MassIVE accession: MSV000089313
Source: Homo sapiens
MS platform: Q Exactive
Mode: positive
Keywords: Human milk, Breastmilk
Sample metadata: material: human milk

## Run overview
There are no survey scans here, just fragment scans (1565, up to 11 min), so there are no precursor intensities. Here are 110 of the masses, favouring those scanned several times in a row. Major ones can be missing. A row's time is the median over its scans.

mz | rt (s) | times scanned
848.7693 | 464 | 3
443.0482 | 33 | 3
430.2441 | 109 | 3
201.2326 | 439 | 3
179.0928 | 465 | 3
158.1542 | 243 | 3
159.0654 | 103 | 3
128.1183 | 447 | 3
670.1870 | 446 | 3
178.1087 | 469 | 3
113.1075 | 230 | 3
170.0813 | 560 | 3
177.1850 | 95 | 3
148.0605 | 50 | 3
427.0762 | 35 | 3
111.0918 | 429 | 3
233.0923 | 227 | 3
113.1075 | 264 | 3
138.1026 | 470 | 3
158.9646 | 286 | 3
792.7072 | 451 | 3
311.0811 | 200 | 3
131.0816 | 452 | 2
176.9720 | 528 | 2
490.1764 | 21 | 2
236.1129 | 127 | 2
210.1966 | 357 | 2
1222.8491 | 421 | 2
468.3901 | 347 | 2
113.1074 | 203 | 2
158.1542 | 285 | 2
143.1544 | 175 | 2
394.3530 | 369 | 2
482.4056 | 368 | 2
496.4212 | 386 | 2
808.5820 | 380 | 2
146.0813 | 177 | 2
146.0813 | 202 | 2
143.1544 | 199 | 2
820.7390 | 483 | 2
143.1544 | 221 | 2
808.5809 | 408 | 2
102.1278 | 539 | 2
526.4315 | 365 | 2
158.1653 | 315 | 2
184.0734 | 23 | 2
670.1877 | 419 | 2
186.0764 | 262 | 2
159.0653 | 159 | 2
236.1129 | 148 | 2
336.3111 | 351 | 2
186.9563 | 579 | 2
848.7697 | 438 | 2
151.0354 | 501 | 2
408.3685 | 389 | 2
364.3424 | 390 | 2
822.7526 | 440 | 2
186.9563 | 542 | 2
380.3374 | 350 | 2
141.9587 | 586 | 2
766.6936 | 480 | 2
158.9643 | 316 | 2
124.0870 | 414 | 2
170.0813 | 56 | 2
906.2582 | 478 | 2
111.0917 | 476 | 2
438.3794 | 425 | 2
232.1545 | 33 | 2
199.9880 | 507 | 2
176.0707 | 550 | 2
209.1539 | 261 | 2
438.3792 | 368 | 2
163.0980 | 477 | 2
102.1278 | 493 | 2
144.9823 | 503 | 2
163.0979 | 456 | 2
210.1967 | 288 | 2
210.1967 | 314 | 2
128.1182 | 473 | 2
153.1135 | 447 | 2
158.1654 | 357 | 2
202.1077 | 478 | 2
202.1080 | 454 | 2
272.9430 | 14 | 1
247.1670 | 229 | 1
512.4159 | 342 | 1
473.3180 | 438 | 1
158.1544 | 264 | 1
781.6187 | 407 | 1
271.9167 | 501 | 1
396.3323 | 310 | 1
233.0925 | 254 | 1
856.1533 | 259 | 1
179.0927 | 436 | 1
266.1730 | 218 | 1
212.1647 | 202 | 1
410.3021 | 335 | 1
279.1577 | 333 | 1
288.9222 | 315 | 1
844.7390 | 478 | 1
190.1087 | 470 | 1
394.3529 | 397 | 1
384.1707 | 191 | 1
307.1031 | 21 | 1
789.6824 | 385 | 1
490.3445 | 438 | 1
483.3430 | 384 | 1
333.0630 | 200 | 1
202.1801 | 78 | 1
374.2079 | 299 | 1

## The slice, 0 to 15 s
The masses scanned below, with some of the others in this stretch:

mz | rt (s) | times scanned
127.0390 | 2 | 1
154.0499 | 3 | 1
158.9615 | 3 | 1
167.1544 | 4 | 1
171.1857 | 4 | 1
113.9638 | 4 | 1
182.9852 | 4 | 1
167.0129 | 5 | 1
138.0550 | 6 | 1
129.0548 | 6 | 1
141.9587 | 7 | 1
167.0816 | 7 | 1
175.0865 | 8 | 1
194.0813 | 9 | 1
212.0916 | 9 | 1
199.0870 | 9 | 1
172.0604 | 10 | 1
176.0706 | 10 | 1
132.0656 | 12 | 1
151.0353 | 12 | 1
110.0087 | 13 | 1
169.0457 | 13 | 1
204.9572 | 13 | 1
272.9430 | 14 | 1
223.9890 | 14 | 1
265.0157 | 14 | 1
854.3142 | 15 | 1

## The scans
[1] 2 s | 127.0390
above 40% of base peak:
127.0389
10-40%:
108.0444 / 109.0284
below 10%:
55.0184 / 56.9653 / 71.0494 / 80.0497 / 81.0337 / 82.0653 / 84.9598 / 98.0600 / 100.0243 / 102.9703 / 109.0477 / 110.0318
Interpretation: Ion formula C6H7O3+; adduct and structure open.

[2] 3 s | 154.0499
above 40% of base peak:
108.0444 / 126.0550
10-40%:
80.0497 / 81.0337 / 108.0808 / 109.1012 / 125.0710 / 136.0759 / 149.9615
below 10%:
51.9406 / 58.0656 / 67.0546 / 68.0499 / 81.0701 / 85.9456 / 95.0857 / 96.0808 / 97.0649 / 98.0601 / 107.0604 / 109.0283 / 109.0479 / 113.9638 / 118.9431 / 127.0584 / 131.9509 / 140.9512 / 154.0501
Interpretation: C7H8NO3+; most likely C7H7NO3 as [M+H]+. No structure assigned.
Peaks:
  m/z 67.0546 C5H7+
  m/z 68.0499 C4H6N+
  m/z 80.0497 C5H6N+
  m/z 81.0337 C5H5O+
  m/z 98.0601 C5H8NO+
  m/z 108.0444 C6H6NO+
  m/z 109.0283 C6H5O2+
  m/z 126.0550 C6H8NO2+
  m/z 154.0501 precursor

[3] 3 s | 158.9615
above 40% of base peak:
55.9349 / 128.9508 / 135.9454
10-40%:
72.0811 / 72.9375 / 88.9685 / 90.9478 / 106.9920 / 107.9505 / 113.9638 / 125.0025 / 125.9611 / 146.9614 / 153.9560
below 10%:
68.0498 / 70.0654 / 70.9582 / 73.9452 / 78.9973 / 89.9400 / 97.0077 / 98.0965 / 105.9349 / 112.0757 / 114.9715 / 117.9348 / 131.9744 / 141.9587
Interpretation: Reads as salt cluster ion.

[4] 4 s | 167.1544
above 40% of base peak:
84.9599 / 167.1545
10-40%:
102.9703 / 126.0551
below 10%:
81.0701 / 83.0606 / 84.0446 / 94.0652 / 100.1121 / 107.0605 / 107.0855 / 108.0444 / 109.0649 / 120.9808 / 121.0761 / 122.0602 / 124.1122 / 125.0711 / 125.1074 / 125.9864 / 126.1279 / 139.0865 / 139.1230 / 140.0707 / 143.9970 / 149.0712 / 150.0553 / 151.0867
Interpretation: Ion formula probably C10H19N2+. This spectrum alone may not be enough to confirm it. Some main peaks are unassigned, so the spectrum may be mixed.

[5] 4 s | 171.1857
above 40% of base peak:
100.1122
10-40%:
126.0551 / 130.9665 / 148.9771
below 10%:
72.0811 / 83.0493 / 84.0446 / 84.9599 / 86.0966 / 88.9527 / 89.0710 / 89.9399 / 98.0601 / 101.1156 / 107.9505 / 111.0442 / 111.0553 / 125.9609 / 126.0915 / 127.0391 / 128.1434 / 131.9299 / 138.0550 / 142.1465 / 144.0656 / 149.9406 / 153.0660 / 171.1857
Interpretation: C10H23N2+; most likely C10H22N2 as [M+H]+. No structure assigned. This scan alone may not settle the call.
Peaks:
  m/z 72.0811 C4H10N+
  m/z 86.0966 C5H12N+
  m/z 100.1122 C6H14N+
  m/z 128.1434 C8H18N+
  m/z 171.1857 precursor

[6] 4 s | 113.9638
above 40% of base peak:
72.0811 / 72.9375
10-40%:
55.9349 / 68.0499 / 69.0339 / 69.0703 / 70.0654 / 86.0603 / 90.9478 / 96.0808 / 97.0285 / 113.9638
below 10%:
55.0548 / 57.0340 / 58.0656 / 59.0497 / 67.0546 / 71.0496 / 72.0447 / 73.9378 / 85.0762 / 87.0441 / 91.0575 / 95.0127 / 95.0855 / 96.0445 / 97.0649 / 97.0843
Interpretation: Probably not a sample metabolite as such: iron adduct ion, FeC2H4NO+. This scan alone may not settle the call.

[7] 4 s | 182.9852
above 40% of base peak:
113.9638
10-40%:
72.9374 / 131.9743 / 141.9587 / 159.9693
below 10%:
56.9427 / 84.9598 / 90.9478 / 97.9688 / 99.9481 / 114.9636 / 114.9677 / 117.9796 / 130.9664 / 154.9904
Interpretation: Reads as inorganic or metal-containing ion.

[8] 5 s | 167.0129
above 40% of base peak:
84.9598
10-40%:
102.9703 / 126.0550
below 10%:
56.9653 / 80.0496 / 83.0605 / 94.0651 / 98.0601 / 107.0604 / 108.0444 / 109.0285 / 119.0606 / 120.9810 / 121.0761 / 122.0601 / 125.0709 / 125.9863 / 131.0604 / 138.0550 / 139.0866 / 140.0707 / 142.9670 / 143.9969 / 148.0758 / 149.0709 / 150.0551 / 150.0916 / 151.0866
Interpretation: Probably not a sample metabolite as such: calcium adduct ion, CaC5H7N2O2+.

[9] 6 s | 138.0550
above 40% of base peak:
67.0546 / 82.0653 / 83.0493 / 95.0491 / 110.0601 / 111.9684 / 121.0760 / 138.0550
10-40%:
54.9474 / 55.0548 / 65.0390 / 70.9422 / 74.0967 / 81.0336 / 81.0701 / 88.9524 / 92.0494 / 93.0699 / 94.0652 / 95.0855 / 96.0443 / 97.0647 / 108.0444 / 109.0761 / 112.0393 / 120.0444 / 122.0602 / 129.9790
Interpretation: Ion formula C7H8NO2+; adduct and structure open.
Peaks:
  m/z 55.0548 C4H7+
  m/z 65.0390 C5H5+
  m/z 67.0546 C5H7+
  m/z 81.0336 C5H5O+
  m/z 82.0653 C5H8N+
  m/z 83.0493 C5H7O+
  m/z 92.0494 C6H6N+
  m/z 94.0652 C6H8N+
  m/z 95.0491 C6H7O+
  m/z 96.0443 C5H6NO+
  m/z 108.0444 C6H6NO+
  m/z 110.0601 C6H8NO+
  m/z 112.0393 C5H6NO2+
  m/z 120.0444 C7H6NO+
  m/z 138.0550 precursor

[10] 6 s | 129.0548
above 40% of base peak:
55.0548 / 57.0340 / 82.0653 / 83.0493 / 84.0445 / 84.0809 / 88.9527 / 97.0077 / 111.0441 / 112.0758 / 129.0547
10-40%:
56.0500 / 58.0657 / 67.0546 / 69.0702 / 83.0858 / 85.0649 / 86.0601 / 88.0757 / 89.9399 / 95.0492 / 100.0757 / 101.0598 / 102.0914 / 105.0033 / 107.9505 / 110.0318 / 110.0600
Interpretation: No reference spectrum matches. No formula scored well. Neutral losses: H2O to 111.0441, CO to 101.0598, CH2O2 to 83.0493, C2H2O3 to 55.0548. Small ions: 111.0441 C6H7O2+, 101.0598 C5H9O2+, 95.0492 C6H7O+, 85.0649 C5H9O+, 84.0445 C4H6NO+, 83.0493 C5H7O+, 69.0702 C5H9+, 67.0546 C5H7+, 57.0340 C3H5O+, 56.0500 C3H6N+, 55.0548 C4H7+.

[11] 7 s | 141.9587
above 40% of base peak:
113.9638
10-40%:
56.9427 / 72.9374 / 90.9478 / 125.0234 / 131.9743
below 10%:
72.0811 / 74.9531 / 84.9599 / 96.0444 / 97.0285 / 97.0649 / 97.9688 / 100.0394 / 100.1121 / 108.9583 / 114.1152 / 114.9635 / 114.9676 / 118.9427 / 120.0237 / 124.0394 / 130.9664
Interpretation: Reads as inorganic or metal-containing ion.

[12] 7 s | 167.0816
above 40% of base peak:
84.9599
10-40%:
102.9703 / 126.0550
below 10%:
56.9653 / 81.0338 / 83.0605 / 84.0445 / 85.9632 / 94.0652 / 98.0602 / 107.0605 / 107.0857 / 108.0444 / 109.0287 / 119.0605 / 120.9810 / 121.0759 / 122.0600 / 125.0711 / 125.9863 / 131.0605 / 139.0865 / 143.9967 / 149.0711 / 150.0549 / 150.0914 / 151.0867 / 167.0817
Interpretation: C8H11N2O2+; most likely C8H10N2O2 as [M+H]+. No structure assigned. Some main peaks are unassigned, so the spectrum may be mixed.

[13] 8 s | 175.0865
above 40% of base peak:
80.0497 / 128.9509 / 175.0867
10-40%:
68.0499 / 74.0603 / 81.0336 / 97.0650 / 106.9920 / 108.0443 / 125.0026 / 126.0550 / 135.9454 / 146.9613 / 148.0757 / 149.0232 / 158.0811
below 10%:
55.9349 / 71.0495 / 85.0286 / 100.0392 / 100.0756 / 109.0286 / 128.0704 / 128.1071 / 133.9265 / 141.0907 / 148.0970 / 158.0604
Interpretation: Ion formula probably C10H11N2O+. This scan alone may not settle the call.
Peaks:
  m/z 68.0499 C4H6N+
  m/z 71.0495 C4H7O+
  m/z 80.0497 C5H6N+
  m/z 81.0336 C5H5O+
  m/z 97.0650 C6H9O+
  m/z 108.0443 C6H6NO+
  m/z 148.0757 C9H10NO+
  m/z 158.0604 C10H8NO+
  m/z 175.0867 precursor

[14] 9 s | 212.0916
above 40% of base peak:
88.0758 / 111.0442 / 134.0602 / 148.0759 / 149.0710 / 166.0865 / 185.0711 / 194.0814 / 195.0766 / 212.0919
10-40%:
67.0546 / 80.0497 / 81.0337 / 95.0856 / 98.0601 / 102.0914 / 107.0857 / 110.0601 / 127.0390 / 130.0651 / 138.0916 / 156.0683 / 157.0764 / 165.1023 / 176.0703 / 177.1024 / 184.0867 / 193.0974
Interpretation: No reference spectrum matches. No formula scored well. Neutral losses: H2O to 194.0814, CH2O2 to 166.0865, CH2O2 + H2O to 148.0759, C5H8O4 to 80.0497. Small ions: 166.0865 C9H12NO2+, 157.0764 C10H9N2+, 138.0916 C8H12NO+, 127.0390 C6H7O3+, 111.0442 C6H7O2+, 110.0601 C6H8NO+, 107.0857 C8H11+, 102.0914 C5H12NO+, 98.0601 C5H8NO+, 95.0856 C7H11+, 88.0758 C4H10NO+, 81.0337 C5H5O+, 80.0497 C5H6N+, 67.0546 C5H7+.

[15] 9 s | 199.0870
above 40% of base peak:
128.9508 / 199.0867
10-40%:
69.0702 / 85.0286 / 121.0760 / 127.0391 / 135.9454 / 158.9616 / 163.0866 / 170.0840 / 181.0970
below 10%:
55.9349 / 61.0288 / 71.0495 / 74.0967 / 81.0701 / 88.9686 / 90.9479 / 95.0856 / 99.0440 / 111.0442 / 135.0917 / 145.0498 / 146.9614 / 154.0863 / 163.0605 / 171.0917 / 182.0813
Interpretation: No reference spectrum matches. No formula scored well. Neutral losses: CO to 171.0917. Small ions: 171.0917 C11H11N2+, 135.0917 C8H11N2+, 121.0760 C7H9N2+, 95.0856 C7H11+, 81.0701 C6H9+, 71.0495 C4H7O+, 69.0702 C5H9+.

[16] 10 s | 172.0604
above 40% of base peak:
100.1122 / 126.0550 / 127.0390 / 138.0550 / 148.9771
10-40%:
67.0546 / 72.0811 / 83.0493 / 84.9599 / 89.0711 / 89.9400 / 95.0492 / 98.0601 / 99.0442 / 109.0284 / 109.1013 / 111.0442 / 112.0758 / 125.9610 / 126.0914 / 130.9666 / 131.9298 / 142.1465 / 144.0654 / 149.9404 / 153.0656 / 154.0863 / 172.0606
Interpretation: Ion formula C7H10NO4+; adduct and structure open. This scan alone may not settle the call.

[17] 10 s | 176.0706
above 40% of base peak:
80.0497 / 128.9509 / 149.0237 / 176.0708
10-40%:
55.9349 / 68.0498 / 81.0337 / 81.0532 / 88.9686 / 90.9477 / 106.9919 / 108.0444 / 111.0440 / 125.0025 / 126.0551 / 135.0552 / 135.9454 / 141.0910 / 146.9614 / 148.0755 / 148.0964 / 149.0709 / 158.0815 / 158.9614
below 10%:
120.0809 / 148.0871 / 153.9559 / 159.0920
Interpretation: Ion formula C10H10NO2+; adduct and structure open. This scan alone may not settle the call.

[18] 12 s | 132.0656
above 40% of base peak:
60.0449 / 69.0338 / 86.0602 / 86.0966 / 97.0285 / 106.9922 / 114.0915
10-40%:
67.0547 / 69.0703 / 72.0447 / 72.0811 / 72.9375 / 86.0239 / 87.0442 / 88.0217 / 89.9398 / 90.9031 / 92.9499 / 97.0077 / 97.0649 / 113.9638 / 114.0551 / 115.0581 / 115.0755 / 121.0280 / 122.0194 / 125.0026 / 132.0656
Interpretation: Ion formula probably C5H10NO3+.

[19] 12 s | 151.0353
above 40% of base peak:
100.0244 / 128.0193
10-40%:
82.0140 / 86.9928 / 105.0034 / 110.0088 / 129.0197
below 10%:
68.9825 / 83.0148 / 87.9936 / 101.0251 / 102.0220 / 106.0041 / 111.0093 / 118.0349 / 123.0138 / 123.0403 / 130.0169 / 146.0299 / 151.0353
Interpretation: Probably not a sample metabolite as such: magnesium adduct ion, MgC5H7N2O2+.

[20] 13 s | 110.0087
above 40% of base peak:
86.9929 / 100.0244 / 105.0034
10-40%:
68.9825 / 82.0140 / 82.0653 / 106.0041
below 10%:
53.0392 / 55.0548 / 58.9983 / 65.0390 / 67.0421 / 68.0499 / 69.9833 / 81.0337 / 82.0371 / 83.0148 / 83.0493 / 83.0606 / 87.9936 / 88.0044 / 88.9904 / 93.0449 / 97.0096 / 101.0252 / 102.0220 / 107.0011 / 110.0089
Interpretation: Probably not a sample metabolite as such: magnesium adduct ion, MgC3H4NO2+.

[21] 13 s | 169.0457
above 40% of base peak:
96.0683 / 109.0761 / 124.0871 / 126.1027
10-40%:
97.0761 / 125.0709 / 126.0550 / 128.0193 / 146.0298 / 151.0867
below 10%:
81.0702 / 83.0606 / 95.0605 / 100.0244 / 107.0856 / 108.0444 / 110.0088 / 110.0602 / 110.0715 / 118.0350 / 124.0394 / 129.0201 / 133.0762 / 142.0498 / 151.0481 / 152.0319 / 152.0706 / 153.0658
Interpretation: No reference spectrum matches. No formula scored well.

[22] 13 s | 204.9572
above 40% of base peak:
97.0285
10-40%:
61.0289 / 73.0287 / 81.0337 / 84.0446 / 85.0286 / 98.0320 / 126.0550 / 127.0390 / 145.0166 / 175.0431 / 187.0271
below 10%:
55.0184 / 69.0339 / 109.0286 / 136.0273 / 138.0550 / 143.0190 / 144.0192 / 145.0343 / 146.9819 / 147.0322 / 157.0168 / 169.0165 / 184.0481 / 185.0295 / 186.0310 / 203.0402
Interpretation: Reads as inorganic or metal-containing ion. This scan alone may not settle the call.

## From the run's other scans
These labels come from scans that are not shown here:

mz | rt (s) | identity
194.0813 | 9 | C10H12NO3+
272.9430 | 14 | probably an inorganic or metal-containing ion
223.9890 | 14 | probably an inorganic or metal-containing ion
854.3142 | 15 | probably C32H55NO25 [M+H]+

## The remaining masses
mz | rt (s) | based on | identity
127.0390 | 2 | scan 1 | probably C6H7O3+
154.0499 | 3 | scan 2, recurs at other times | probably C7H7NO3 [M+H]+ (perhaps background, or a peak's tail)
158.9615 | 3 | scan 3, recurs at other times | probably a salt cluster ion (perhaps background, or a peak's tail)
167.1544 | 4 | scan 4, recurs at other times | tentatively C10H19N2+ (the spectrum may be mixed) (perhaps background, or a peak's tail)
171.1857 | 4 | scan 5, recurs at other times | probably C10H22N2 [M+H]+ (perhaps background, or a peak's tail)
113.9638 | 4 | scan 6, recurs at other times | probably an iron adduct ion (perhaps background, or a peak's tail)
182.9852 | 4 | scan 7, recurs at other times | probably an inorganic or metal-containing ion (perhaps background, or a peak's tail)
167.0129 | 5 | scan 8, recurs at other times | probably a calcium adduct ion (perhaps background, or a peak's tail)
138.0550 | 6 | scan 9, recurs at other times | C7H8NO2+ (perhaps background, or a peak's tail)
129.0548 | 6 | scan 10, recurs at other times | unknown (perhaps background, or a peak's tail)
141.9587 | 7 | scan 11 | probably an inorganic or metal-containing ion
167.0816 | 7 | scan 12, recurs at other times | probably C8H10N2O2 [M+H]+ (the spectrum may be mixed) (perhaps background, or a peak's tail)
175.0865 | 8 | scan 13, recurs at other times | tentatively C10H11N2O+ (perhaps background, or a peak's tail)
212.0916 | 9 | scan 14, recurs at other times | unknown (perhaps background, or a peak's tail)
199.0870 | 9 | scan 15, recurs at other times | unknown (perhaps background, or a peak's tail)
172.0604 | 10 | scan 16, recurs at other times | probably C7H10NO4+ (perhaps background, or a peak's tail)
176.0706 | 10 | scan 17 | probably C10H10NO2+
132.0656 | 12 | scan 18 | tentatively C5H10NO3+
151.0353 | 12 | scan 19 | probably a magnesium adduct ion
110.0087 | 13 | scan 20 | probably a magnesium adduct ion
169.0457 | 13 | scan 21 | unknown
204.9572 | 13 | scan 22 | probably an inorganic or metal-containing ion
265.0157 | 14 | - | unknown